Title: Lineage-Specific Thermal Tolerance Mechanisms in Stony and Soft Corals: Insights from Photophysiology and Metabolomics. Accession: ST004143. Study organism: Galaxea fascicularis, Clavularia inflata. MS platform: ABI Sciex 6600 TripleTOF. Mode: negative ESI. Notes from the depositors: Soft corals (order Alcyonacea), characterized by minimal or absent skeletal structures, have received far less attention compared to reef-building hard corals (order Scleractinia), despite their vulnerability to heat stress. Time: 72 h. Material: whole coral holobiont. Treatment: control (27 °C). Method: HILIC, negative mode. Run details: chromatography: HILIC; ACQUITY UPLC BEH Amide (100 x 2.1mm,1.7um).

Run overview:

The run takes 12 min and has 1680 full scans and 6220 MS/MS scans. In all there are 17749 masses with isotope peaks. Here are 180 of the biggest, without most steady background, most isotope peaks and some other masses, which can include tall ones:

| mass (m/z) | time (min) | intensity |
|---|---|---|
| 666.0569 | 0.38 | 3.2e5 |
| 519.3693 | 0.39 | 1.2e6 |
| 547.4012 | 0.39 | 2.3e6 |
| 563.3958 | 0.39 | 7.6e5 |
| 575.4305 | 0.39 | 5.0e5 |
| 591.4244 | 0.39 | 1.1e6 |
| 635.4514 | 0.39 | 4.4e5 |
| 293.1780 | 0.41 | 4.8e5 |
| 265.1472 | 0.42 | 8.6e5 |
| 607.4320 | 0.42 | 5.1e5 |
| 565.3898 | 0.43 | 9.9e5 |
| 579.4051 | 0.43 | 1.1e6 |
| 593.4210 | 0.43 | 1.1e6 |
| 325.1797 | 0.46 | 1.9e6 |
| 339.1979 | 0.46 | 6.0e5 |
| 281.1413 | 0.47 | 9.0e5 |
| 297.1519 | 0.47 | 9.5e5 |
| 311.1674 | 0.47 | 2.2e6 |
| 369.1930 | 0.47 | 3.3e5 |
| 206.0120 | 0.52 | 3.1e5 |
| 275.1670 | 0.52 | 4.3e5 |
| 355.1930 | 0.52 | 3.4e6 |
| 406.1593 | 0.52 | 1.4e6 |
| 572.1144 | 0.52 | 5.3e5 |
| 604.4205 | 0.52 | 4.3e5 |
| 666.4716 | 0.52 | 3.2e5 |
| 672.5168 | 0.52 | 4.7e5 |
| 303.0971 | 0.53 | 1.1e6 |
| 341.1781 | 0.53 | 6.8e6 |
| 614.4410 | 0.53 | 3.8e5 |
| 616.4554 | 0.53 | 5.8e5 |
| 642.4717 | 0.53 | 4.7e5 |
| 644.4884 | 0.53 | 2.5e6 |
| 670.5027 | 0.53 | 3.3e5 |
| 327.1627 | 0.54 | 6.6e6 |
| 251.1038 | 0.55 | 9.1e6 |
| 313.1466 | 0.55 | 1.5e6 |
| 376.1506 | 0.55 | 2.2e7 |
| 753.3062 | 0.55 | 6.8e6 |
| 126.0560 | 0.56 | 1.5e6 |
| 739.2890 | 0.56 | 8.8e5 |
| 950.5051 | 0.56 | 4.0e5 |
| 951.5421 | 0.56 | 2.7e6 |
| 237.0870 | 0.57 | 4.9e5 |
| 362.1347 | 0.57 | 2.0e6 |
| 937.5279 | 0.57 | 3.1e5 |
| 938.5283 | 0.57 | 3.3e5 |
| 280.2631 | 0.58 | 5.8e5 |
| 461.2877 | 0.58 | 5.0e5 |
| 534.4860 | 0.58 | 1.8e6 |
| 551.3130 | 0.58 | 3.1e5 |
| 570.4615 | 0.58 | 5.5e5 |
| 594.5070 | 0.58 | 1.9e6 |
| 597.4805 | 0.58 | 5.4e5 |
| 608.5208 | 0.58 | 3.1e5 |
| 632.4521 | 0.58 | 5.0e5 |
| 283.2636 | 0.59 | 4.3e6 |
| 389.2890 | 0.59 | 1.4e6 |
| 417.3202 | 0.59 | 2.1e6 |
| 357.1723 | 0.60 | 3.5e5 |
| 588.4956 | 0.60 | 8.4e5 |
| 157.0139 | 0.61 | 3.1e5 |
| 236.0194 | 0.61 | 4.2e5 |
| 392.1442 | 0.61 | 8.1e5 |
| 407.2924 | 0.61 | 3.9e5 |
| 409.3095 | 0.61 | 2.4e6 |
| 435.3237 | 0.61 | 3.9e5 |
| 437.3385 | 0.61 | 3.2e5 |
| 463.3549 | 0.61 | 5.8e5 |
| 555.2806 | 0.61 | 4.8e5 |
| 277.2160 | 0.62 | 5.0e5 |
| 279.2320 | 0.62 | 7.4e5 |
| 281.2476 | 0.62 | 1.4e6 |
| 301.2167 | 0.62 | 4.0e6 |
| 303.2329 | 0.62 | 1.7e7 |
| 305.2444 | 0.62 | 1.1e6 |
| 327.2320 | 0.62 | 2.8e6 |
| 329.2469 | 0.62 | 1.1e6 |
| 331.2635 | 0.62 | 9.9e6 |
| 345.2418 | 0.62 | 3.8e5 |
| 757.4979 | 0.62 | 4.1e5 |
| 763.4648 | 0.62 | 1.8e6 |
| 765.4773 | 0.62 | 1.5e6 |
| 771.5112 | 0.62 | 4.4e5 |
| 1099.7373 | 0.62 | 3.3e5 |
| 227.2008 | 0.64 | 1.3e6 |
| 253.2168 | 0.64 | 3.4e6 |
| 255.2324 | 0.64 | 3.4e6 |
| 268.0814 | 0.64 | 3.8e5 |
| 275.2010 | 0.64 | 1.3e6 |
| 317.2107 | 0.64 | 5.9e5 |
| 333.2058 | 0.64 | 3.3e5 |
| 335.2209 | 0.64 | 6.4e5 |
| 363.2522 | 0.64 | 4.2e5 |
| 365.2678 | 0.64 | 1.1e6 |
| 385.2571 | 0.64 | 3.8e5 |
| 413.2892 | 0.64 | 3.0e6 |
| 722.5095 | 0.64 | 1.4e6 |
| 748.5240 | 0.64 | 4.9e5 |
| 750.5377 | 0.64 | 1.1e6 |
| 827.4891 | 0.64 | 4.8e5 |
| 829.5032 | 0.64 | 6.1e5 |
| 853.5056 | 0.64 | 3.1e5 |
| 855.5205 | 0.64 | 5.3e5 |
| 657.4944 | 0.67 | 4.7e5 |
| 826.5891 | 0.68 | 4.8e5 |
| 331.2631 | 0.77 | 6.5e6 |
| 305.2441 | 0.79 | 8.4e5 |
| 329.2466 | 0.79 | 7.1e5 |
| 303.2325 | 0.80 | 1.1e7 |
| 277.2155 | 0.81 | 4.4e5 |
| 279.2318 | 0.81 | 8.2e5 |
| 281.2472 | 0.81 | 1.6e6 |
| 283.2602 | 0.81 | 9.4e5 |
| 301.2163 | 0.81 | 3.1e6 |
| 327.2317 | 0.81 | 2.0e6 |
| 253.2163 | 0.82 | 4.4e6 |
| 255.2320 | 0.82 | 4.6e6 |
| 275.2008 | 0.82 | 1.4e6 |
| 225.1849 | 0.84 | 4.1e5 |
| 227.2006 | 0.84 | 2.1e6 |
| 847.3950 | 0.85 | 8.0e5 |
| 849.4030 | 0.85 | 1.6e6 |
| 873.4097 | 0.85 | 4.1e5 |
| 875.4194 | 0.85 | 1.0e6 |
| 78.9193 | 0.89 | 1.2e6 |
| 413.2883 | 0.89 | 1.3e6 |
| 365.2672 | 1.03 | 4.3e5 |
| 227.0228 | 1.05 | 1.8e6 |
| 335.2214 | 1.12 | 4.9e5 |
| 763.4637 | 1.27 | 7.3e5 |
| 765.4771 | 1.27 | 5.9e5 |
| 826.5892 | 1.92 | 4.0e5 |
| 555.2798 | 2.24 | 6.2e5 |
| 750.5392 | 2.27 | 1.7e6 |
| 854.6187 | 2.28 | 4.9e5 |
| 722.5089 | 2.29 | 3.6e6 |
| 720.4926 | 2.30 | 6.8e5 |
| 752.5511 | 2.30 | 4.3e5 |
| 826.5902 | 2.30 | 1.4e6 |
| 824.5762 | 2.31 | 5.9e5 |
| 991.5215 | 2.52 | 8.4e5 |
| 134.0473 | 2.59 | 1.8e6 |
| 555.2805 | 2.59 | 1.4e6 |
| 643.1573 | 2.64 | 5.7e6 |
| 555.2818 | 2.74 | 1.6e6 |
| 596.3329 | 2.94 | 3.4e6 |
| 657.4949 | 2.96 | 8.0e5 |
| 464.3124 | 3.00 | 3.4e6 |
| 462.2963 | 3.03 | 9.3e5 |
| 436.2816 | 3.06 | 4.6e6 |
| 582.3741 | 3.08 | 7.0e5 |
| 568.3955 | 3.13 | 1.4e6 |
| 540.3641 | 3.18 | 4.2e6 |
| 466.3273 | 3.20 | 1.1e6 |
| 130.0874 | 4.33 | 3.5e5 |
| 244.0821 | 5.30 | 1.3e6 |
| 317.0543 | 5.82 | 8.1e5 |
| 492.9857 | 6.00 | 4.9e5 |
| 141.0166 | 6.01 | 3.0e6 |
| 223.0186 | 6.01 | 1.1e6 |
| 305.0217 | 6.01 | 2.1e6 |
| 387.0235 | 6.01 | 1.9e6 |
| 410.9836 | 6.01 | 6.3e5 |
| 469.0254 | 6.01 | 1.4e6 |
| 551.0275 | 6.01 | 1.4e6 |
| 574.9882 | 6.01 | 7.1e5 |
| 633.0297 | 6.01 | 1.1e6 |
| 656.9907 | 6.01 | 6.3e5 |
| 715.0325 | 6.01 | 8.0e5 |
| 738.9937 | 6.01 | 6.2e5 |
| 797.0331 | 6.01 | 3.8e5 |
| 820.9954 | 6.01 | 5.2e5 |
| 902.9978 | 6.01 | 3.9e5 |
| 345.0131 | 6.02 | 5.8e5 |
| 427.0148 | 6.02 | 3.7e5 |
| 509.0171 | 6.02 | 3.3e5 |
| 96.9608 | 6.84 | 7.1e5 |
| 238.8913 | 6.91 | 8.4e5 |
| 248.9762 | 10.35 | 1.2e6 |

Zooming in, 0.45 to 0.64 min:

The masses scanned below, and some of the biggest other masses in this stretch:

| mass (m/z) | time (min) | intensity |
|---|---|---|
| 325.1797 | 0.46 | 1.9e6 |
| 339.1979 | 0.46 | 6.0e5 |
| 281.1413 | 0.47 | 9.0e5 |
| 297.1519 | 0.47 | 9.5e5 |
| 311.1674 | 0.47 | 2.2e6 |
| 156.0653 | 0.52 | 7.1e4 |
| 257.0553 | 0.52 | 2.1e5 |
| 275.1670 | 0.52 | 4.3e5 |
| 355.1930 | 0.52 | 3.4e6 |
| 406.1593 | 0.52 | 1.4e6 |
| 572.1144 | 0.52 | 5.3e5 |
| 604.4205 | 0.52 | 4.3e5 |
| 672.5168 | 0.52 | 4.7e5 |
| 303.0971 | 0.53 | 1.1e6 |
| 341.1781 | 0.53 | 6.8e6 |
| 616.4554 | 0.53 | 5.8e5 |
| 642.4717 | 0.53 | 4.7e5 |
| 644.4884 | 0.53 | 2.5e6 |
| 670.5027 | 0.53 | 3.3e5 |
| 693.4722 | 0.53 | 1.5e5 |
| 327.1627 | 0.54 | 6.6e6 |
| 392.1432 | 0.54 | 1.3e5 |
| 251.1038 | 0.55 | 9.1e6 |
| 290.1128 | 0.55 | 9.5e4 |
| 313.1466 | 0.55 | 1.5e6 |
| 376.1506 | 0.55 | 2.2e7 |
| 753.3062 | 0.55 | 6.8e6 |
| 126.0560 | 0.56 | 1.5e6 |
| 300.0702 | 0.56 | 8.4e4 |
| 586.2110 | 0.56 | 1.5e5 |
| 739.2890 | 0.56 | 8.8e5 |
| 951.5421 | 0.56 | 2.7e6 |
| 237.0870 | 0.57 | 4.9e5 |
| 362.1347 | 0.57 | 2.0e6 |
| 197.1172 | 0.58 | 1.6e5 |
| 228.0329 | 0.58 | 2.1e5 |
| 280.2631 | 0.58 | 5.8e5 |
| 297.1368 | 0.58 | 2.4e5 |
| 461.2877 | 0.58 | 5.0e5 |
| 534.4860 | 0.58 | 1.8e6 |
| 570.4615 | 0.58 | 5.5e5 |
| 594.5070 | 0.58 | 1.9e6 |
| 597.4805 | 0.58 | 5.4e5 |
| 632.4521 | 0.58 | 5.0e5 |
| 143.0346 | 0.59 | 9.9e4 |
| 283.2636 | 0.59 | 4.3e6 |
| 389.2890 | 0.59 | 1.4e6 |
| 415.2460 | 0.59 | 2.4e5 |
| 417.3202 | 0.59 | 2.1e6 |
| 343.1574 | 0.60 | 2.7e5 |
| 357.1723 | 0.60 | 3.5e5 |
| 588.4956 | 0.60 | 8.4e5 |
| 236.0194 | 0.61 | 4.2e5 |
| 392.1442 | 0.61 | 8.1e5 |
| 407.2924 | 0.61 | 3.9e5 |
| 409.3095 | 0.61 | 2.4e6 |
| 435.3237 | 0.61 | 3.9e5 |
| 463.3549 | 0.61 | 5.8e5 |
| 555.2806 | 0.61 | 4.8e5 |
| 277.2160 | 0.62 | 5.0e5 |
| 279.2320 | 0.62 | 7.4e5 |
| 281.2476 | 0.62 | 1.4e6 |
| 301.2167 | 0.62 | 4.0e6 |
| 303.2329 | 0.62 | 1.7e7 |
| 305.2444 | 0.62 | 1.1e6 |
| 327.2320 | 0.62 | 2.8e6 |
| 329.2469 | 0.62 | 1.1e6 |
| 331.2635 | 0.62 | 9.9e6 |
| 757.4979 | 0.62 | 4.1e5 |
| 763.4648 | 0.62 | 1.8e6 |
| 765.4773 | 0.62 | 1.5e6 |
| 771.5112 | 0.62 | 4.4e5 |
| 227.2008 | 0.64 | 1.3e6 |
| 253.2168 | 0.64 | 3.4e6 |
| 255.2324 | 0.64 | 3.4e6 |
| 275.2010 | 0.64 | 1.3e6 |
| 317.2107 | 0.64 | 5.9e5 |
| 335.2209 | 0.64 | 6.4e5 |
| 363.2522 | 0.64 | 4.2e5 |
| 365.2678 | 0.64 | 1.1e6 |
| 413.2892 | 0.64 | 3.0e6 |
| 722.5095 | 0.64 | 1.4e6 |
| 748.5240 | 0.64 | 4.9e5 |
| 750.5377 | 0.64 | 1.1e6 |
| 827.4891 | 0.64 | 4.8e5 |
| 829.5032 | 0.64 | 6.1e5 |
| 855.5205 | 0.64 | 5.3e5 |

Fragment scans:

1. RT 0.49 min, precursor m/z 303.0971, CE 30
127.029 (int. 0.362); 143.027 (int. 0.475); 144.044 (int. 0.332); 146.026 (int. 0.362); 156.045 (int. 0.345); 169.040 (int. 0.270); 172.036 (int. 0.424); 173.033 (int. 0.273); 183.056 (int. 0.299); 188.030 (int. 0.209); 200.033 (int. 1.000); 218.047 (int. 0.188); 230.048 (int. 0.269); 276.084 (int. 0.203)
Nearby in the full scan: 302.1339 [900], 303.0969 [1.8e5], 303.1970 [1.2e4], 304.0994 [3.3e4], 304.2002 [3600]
Ion C15H15N2O5-, likely [M-H]- of C15H16N2O5; structure open. (p = 0.81).
Peak assignments: 144.044: C9H6NO- | 156.045: C10H6NO- | 183.056: C11H7N2O- | 200.033: C11H6NO3- | 218.047: C11H8NO4- loss of C4H7NO | 276.084: C14H14NO5- loss of HCN

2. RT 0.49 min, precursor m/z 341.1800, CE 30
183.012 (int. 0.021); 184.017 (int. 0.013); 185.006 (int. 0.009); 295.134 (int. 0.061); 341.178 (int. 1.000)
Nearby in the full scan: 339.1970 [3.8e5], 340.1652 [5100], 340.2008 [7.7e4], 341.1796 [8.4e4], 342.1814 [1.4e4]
Ion C18H29O4S-, likely [M-H]- of C18H30O4S; structure open. (p = 0.90). Class: Benzene and substituted derivatives. This scan alone may not settle the call.
Peak assignments: 183.012: C8H7O3S- | 295.134: C16H23O3S- loss of C2H6O | 341.178: C18H29O4S- (precursor)

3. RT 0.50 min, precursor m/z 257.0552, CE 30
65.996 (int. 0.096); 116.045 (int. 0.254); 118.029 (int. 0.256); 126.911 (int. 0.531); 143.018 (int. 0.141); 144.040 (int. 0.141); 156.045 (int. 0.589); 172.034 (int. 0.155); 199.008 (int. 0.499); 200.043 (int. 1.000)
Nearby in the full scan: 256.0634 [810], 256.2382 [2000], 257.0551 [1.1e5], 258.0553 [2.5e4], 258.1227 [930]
Best ion formula, uncertain: C13H9N2O4-. This scan alone may not settle the call. Some main peaks are unassigned, so the spectrum may be mixed.

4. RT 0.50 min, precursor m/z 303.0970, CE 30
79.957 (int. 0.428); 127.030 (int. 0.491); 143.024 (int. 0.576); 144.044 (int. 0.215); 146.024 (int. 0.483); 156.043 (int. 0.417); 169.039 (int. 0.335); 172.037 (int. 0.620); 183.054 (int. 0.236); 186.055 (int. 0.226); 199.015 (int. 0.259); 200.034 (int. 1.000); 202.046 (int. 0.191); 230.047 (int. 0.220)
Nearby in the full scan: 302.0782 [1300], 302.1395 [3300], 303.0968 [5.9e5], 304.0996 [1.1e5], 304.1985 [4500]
Ion C15H15N2O5-, likely [M-H]- of C15H16N2O5; structure open. (p = 0.82).
Peak assignments: 144.044: C9H6NO- | 156.043: C10H6NO- | 183.054: C11H7N2O- | 186.055: C11H8NO2- | 200.034: C11H6NO3- | 230.047: C12H8NO4- loss of C3H7NO

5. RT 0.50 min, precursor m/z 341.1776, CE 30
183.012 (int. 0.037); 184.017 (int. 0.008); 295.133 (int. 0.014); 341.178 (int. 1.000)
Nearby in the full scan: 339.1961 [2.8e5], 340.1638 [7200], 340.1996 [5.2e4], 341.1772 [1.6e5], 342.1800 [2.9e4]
Ion C18H29O4S-, likely [M-H]- of C18H30O4S; structure open. (p = 0.90). Class: Benzene and substituted derivatives. This scan alone may not settle the call.
Peak assignments: 183.012: C8H7O3S- | 341.178: C18H29O4S- (precursor)

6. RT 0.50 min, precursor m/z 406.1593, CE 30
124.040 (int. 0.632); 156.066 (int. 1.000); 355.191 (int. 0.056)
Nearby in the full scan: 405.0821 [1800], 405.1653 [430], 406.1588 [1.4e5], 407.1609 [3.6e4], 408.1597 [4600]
Best ion formula, uncertain: C19H24N3O7-. (p = 0.54).
Peak assignments: 124.040: C6H6NO2- | 156.066: C7H10NO3-

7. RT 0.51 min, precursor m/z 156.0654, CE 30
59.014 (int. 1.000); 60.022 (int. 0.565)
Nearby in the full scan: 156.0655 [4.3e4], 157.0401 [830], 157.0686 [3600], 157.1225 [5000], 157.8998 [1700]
Elutes with scan 6, which has this ion among its fragments, so it may be a piece formed before the scan. From this scan alone: The ion is C7H10NO3-. This scan alone may not settle the call. (p = 0.97).
Ranked candidates for C7H11NO3 [M-H]-: 14% ethyl 2-cyano-3-methoxypropanoate, CCOC(=O)C(C#N)COC | 86% something else
Peak assignments: 59.014: C2H3O2- loss of C5H7NO

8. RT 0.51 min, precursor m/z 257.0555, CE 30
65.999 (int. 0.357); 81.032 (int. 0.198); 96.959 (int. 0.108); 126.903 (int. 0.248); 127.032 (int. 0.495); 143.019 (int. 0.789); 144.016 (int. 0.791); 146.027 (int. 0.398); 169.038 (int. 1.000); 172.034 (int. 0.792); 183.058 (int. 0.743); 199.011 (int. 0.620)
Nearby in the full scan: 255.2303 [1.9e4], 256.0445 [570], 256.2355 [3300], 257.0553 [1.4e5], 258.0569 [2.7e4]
Best ion formula, uncertain: C13H9N2O4-. This scan alone may not settle the call. Some main peaks are unassigned, so the spectrum may be mixed.

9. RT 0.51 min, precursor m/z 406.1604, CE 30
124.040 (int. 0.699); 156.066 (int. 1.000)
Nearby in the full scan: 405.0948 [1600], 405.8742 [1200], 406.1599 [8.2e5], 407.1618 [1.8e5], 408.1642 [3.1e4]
Best ion formula, uncertain: C19H24N3O7-. (p = 0.54).
Peak assignments: 124.040: C6H6NO2- | 156.066: C7H10NO3-

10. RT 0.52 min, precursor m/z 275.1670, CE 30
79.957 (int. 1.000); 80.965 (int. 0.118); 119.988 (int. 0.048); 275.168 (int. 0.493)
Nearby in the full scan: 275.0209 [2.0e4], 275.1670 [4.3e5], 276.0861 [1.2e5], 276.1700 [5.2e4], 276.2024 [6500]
Ion C14H27O3S-, likely [M-H]- of C14H28O3S; structure open. (p = 1.00). Class: Organic sulfonic acids and derivatives.
Ranked candidates for C14H28O3S [M-H]-: 44% tetradec-1-ene-1-sulfonic acid, CCCCCCCCCCCCC=CS(=O)(=O)O | 56% something else
Peak assignments: 80.965: HO3S- | 275.168: C14H27O3S- (precursor)

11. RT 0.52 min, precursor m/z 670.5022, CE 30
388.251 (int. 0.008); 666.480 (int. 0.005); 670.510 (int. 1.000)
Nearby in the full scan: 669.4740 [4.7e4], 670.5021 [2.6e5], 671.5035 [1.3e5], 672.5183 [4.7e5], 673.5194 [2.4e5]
Best ion formula, uncertain: C41H68NO6-. (p = 0.83).
Peak assignments: 388.251: C23H34NO4- | 670.510: C41H68NO6- (precursor)

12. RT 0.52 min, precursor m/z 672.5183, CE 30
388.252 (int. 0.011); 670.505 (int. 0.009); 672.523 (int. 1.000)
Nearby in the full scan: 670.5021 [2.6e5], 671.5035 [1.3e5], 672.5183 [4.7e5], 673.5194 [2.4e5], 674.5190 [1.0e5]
Best ion formula, uncertain: C37H72N2O6P-. What was isolated is the M+1 isotope of that ion. (p = 0.55)

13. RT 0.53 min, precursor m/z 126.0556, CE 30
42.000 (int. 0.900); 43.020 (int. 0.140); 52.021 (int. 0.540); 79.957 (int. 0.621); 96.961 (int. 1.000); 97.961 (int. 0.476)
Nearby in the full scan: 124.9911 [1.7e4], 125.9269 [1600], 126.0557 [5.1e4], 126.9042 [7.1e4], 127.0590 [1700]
The ion is C6H8NO2-. This scan alone may not settle the call. Some main peaks are unassigned, so the spectrum may be mixed.

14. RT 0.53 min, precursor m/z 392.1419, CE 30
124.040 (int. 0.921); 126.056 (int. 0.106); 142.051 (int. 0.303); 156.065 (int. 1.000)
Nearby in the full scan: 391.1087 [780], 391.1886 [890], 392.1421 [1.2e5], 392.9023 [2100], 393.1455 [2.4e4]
Formula candidates: C23H23NO3P-, score 0.42; C18H22N3O7-, score 0.17. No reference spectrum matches.

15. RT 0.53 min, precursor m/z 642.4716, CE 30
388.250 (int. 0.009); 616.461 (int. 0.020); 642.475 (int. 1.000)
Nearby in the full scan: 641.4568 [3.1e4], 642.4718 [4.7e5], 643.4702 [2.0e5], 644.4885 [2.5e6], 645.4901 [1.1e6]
Best ion formula, uncertain: C39H64NO6-. This scan alone may not settle the call. (p = 0.82).
Peak assignments: 388.250: C23H34NO4- | 616.461: C37H62NO6- loss of C2H2 | 642.475: C39H64NO6- (precursor)

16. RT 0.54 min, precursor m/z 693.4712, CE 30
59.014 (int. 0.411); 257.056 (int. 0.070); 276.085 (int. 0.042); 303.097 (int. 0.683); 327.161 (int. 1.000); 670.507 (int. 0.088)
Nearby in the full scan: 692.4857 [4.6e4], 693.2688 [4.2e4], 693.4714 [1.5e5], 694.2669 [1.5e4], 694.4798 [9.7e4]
Small ions: 59.014 C2H3O2-. Formula candidates: C36H70O10P-, score 0.34. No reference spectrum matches.

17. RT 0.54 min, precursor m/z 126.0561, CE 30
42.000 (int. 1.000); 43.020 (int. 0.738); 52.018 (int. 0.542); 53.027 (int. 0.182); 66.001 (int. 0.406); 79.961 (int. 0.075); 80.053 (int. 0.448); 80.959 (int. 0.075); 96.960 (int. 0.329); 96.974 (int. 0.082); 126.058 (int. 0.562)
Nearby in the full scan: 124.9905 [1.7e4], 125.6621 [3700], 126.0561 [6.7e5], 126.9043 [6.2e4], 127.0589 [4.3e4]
Formula candidates: C6H8NO2-, score 0.73. Assuming C6H8NO2-: assigned product ions: 52.018 C3H2N-, 43.020 C2H3O-, 42.000 CNO-. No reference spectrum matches.

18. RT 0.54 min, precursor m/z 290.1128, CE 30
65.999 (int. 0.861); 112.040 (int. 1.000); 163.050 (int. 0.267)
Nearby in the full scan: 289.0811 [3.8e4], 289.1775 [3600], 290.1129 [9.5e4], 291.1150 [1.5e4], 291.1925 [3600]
Best ion formula, uncertain: C14H16N3O4-. (p = 0.77).
Peak assignments: 65.999: C3NO- | 112.040: C5H6NO2- | 163.050: C8H7N2O2-

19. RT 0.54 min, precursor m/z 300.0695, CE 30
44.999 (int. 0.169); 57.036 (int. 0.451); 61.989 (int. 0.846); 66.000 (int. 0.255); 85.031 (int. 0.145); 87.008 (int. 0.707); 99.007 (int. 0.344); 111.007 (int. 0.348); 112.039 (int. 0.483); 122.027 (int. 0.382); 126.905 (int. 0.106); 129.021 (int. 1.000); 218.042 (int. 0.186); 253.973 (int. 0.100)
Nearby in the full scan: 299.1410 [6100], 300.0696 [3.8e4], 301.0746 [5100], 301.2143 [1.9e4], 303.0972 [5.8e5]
Best ion formula, uncertain: C12H14NO8-. This ion alone may not settle the call. (p = 0.68).
Peak assignments: 44.999: CHO2- | 57.036: C3H5O- | 66.000: C3NO- | 85.031: C4H5O2- | 87.008: C3H3O3- | 99.007: C4H3O3- | 111.007: C5H3O3- | 112.039: C5H6NO2-

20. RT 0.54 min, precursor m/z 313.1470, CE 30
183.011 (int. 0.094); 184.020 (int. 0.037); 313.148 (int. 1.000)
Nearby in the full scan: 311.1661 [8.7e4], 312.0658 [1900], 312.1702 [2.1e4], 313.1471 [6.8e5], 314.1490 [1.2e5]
Ion C16H25O4S-, likely [M-H]- of C16H26O4S; structure open. (p = 0.98). Class: Benzene and substituted derivatives.
Peak assignments: 183.011: C8H7O3S- | 313.148: C16H25O4S- (precursor)

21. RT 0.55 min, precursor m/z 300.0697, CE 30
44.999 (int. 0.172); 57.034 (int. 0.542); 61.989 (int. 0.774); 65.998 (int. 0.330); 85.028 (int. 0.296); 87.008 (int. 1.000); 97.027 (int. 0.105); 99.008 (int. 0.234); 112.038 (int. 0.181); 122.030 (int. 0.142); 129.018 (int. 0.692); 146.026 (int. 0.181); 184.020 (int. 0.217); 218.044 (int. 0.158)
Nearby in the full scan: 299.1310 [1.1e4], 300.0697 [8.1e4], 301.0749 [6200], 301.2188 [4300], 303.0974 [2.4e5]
Best ion formula, uncertain: C12H14NO8-. This ion alone may not settle the call. (p = 0.73).
Peak assignments: 44.999: CHO2- | 57.034: C3H5O- | 65.998: C3NO- | 85.028: C4H5O2- | 87.008: C3H3O3- | 99.008: C4H3O3- | 112.038: C5H6NO2- | 129.018: C5H5O4- | 218.044: C11H8NO4-

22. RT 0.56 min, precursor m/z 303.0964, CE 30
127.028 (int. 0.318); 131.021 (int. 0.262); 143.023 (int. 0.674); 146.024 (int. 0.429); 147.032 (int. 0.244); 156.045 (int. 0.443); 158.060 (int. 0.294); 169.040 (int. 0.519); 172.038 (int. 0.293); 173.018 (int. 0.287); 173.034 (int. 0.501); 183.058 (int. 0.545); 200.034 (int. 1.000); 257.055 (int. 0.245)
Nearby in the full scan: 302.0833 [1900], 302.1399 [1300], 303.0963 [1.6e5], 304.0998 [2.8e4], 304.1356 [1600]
Ion C15H15N2O5-, likely [M-H]- of C15H16N2O5; structure open. (p = 0.79).
Peak assignments: 156.045: C10H6NO- | 158.060: C10H8NO- | 172.038: C10H6NO2- | 173.018: C5H5N2O5- | 173.034: C9H5N2O2- | 183.058: C11H7N2O- | 200.034: C11H6NO3- | 257.055: C13H9N2O4- loss of C2H6O

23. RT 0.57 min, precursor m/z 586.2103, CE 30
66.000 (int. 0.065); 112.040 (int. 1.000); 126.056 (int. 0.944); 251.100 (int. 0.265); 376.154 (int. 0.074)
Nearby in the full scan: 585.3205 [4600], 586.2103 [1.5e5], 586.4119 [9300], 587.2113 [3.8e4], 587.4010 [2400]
Formula candidates: C26H36NO14-, score 0.63. The first would be C26H37NO14 as [M-H]-. Assuming C26H36NO14-: peaks explained: 376.154 C23H22NO4-, 126.056 C6H8NO2-, 112.040 C5H6NO2-, 66.000 C3NO-. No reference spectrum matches.

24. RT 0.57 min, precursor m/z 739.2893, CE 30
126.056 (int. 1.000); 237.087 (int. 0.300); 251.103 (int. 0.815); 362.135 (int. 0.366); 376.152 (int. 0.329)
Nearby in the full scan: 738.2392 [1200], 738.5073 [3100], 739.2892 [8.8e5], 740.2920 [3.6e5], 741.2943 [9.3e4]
Formula candidates: C34H47N2O16-, score 0.11. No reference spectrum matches.

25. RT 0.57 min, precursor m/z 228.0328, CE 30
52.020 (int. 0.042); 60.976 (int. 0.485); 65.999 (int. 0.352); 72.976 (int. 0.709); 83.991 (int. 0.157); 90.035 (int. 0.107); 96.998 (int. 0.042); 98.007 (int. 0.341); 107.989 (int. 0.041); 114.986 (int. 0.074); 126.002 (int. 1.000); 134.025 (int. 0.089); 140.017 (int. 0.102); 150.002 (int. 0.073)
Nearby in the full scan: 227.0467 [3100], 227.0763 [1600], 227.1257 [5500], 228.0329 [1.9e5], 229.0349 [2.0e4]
Ion C9H10NO4S-, likely [M-H]- of C9H11NO4S; structure open. (p = 0.89).
Peak assignments: 52.020: C3H2N- | 60.976: CHOS- | 65.999: C3NO- | 72.976: C2HOS- | 83.991: C3H2NS- | 90.035: C6H4N- | 96.998: CH5O3S- | 98.007: C4H4NS- | 114.986: C4H3O2S- | 126.002: C5H4NOS- | 134.025: C7H4NO2- loss of C2H6O2S | 140.017: C6H6NOS- loss of C3H4O3 | 150.002: C7H4NOS- loss of C2H6O3

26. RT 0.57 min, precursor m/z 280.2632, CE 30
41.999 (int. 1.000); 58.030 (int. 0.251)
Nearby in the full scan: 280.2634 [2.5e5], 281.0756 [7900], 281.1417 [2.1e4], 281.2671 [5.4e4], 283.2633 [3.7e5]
Best ion formula, uncertain: C18H34NO-. (p = 0.62).
Peak assignments: 41.999: CNO- | 58.030: C2H4NO-

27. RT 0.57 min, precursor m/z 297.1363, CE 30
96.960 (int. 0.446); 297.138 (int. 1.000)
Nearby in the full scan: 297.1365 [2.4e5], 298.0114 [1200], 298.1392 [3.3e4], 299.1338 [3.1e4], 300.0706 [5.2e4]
Ion C12H25O6S-, likely [M-H]- of C12H26O6S; structure open. (p = 0.91). Class: Organic sulfuric acids and derivatives.
Peak assignments: 96.960: HO4S- | 297.138: C12H25O6S- (precursor)

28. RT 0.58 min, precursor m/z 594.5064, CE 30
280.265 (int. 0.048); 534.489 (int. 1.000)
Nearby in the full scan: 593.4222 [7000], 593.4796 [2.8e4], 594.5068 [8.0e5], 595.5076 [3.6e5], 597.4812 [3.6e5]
The ion is C36H68NO5-. (p = 1.00).
Peak assignments: 280.265: C18H34NO- | 534.489: C34H64NO3- loss of C2H4O2

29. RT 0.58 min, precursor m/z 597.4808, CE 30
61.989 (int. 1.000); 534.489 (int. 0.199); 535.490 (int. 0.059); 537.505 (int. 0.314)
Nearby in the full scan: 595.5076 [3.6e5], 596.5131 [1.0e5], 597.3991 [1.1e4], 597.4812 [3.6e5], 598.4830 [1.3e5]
Elutes with scan 28, and the two masses fit one molecule, C34H65NO3, as [M+CH3COO]- there and [M+NO3]- here. From this scan alone: Formula candidates: C34H65N2O6-, score 0.21. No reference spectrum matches.

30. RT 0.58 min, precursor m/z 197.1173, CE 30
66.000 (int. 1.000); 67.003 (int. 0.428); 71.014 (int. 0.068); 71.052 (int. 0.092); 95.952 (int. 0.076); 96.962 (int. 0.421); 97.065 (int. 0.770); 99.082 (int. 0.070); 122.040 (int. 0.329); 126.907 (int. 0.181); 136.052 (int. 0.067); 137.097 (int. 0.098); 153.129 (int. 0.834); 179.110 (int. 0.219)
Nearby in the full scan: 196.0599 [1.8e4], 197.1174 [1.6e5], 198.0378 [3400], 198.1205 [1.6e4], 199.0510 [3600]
Ion C11H17O3-, likely [M-H]- of C11H18O3; structure open. Some main peaks are unassigned, so the spectrum may be mixed.

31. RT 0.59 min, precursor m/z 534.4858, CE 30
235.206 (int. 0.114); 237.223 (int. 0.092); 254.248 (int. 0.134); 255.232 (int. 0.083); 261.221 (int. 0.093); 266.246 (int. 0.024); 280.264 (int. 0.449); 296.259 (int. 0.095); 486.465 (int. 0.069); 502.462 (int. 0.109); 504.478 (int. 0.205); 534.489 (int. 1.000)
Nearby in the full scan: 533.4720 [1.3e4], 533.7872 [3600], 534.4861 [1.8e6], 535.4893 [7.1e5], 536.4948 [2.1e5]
Comes out with scan 28, and the two masses fit one molecule, C34H65NO3, as [M+CH3COO]- there and [M-H]- here. That would make the ion C34H64NO3-.
Peak assignments: 235.206: C16H27O- | 237.223: C16H29O- | 254.248: C16H32NO- | 255.232: C16H31O2- | 261.221: C18H29O- | 266.246: C17H32NO- | 280.264: C18H34NO- | 296.259: C18H34NO2- | 486.465: C33H60NO- loss of CH4O2 | 502.462: C33H60NO2- loss of CH4O | 504.478: C33H62NO2- loss of CH2O | 534.489: C34H64NO3- (precursor)

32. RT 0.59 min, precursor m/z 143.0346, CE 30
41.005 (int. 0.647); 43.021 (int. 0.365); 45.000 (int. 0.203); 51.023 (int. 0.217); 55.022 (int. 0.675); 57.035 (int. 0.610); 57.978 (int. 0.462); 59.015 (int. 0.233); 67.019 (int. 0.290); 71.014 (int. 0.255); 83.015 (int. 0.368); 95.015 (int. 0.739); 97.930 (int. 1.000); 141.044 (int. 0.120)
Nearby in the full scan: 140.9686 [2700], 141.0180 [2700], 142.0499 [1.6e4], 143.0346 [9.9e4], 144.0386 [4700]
The ion is C6H7O4-. Some main peaks are unassigned, so the spectrum may be mixed.

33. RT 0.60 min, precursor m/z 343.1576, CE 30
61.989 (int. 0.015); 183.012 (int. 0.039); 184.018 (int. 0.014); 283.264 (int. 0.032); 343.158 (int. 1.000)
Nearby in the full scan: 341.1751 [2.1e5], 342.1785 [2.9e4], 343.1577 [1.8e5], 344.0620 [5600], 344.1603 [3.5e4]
The ion is C17H27O5S-. This ion alone may not settle the call.

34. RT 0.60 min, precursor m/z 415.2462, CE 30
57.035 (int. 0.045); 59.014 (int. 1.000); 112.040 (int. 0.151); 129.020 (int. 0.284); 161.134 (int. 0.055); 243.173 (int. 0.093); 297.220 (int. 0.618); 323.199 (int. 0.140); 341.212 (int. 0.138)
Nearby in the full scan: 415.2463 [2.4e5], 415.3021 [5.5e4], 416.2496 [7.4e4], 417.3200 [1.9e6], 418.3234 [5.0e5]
The ion is C25H35O5-. (p = 0.95).
Peak assignments: 57.035: C3H5O- | 59.014: C2H3O2- | 129.020: C5H5O4- | 161.134: C12H17- | 243.173: C17H23O- | 297.220: C21H29O- | 323.199: C22H27O2- loss of C3H8O3 | 341.212: C22H29O3- loss of C3H6O2

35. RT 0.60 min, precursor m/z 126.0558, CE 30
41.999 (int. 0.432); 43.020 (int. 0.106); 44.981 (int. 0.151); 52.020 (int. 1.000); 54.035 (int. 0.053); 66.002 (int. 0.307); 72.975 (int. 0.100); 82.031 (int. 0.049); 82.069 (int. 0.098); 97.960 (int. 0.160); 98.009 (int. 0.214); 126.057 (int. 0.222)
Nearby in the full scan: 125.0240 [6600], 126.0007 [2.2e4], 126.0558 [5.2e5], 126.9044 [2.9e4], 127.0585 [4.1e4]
The ion is C6H8NO2-. (p = 0.97).
Peak assignments: 41.999: CNO- loss of C5H8O | 43.020: C2H3O- loss of C4H5NO | 52.020: C3H2N- loss of C3H6O2 | 54.035: C3H4N- loss of C3H4O2 | 82.031: C4H4NO- loss of C2H4O | 126.057: C6H8NO2- (precursor)

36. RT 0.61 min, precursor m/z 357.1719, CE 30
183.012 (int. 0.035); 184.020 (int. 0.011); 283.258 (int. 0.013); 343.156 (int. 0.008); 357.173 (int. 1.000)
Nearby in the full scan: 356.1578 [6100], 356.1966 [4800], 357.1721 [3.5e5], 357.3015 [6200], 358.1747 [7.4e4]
Ion C18H29O5S-, likely [M+CH3COO]- of C16H26O3S; structure open. (p = 0.86). Class: Benzene and substituted derivatives. This ion alone may not settle the call.
Peak assignments: 183.012: C8H7O3S- | 343.156: C17H27O5S- loss of CH2 | 357.173: C18H29O5S- (precursor)

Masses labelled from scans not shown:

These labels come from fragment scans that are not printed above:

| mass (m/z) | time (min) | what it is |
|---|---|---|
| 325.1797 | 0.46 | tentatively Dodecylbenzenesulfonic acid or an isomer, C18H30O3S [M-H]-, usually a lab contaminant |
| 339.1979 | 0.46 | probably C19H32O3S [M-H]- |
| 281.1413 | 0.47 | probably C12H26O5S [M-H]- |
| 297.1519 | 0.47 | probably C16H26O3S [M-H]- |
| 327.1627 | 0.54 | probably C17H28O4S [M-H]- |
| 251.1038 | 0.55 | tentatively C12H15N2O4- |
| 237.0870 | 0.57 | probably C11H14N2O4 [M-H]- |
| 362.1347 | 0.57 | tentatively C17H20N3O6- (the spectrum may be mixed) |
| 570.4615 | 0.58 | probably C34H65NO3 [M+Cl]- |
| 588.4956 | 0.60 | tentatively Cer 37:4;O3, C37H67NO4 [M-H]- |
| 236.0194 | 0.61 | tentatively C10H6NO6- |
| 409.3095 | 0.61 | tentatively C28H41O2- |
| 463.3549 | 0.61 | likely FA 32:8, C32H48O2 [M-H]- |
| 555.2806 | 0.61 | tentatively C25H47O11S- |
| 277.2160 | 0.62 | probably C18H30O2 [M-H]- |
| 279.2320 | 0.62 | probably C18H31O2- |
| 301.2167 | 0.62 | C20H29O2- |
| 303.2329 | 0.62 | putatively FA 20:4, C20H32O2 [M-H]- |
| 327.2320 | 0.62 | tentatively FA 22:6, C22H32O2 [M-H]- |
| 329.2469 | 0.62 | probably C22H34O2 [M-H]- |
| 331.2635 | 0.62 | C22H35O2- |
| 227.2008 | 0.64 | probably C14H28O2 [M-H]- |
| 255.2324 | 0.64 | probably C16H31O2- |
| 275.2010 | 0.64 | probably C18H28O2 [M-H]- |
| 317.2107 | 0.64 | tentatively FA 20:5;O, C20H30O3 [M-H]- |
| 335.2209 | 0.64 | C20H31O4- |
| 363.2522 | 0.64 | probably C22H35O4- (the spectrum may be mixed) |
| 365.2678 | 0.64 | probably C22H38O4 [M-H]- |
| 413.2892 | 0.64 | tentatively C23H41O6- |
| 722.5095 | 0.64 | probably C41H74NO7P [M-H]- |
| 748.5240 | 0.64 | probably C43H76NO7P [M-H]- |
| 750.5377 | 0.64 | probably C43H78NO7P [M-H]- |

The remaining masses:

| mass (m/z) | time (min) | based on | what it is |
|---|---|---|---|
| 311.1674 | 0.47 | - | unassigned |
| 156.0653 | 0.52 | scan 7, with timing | C7H10NO3-, probably an in-source fragment of the molecule that gives 406.1593 (tentatively C19H24N3O7-) |
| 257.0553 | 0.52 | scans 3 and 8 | tentatively C13H9N2O4- (the spectrum may be mixed) |
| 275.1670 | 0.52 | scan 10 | probably C14H28O3S [M-H]- |
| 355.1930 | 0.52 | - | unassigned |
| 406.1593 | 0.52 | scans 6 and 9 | tentatively C19H24N3O7- |
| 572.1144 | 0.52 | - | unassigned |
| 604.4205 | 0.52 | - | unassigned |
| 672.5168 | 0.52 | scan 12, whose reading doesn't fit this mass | unassigned |
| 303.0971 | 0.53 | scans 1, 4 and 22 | probably C15H16N2O5 [M-H]- |
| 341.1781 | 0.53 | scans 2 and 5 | probably C18H30O4S [M-H]- |
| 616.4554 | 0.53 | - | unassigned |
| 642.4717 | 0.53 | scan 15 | tentatively C39H64NO6- |
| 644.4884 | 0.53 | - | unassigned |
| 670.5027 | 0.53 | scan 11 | tentatively C41H68NO6- |
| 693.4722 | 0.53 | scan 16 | unassigned |
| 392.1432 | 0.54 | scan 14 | unassigned |
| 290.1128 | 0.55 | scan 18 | tentatively C14H16N3O4- |
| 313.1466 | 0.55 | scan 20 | probably C16H26O4S [M-H]- |
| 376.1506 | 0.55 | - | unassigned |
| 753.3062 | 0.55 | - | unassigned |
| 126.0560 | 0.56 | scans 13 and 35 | probably C6H8NO2- (the spectrum may be mixed) |
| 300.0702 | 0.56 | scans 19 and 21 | tentatively C12H14NO8- |
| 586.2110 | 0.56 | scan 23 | unassigned |
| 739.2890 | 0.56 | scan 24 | unassigned |
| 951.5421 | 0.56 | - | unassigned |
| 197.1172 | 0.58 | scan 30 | probably C11H18O3 [M-H]- (the spectrum may be mixed) |
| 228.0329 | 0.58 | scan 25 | probably C9H11NO4S [M-H]- |
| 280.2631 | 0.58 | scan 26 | tentatively C18H34NO- |
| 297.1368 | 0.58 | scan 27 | probably C12H26O6S [M-H]- |
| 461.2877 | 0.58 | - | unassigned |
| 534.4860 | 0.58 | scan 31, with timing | probably [M-H]- of the molecule that gives 570.4615 (C34H65NO3) |
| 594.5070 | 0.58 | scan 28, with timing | probably [M+CH3COO]- of the molecule that gives 570.4615 (C34H65NO3) |
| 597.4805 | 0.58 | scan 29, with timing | probably [M+NO3]- of the molecule that gives 570.4615 (C34H65NO3) |
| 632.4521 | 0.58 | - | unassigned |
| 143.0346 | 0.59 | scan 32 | probably C6H7O4- (the spectrum may be mixed) |
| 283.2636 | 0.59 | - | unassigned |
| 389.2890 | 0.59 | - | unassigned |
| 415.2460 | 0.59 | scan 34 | C25H35O5- |
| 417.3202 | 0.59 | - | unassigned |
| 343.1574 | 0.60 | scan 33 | probably C17H27O5S- |
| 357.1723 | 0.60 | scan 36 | probably C16H26O3S [M+CH3COO]- |
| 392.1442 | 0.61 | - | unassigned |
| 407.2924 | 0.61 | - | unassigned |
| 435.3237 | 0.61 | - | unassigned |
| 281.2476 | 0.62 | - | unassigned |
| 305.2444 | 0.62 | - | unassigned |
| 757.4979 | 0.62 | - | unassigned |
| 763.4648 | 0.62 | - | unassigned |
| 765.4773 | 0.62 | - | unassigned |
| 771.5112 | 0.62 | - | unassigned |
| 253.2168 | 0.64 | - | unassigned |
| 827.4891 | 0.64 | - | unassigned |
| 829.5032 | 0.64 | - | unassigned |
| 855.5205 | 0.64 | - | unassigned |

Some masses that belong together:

- At 0.58 min, 4 masses probably come from one molecule, C34H65NO3: 570.4615 [M+Cl]-, 534.4860 [M-H]-, 594.5070 [M+CH3COO]- and 597.4805 [M+NO3]-.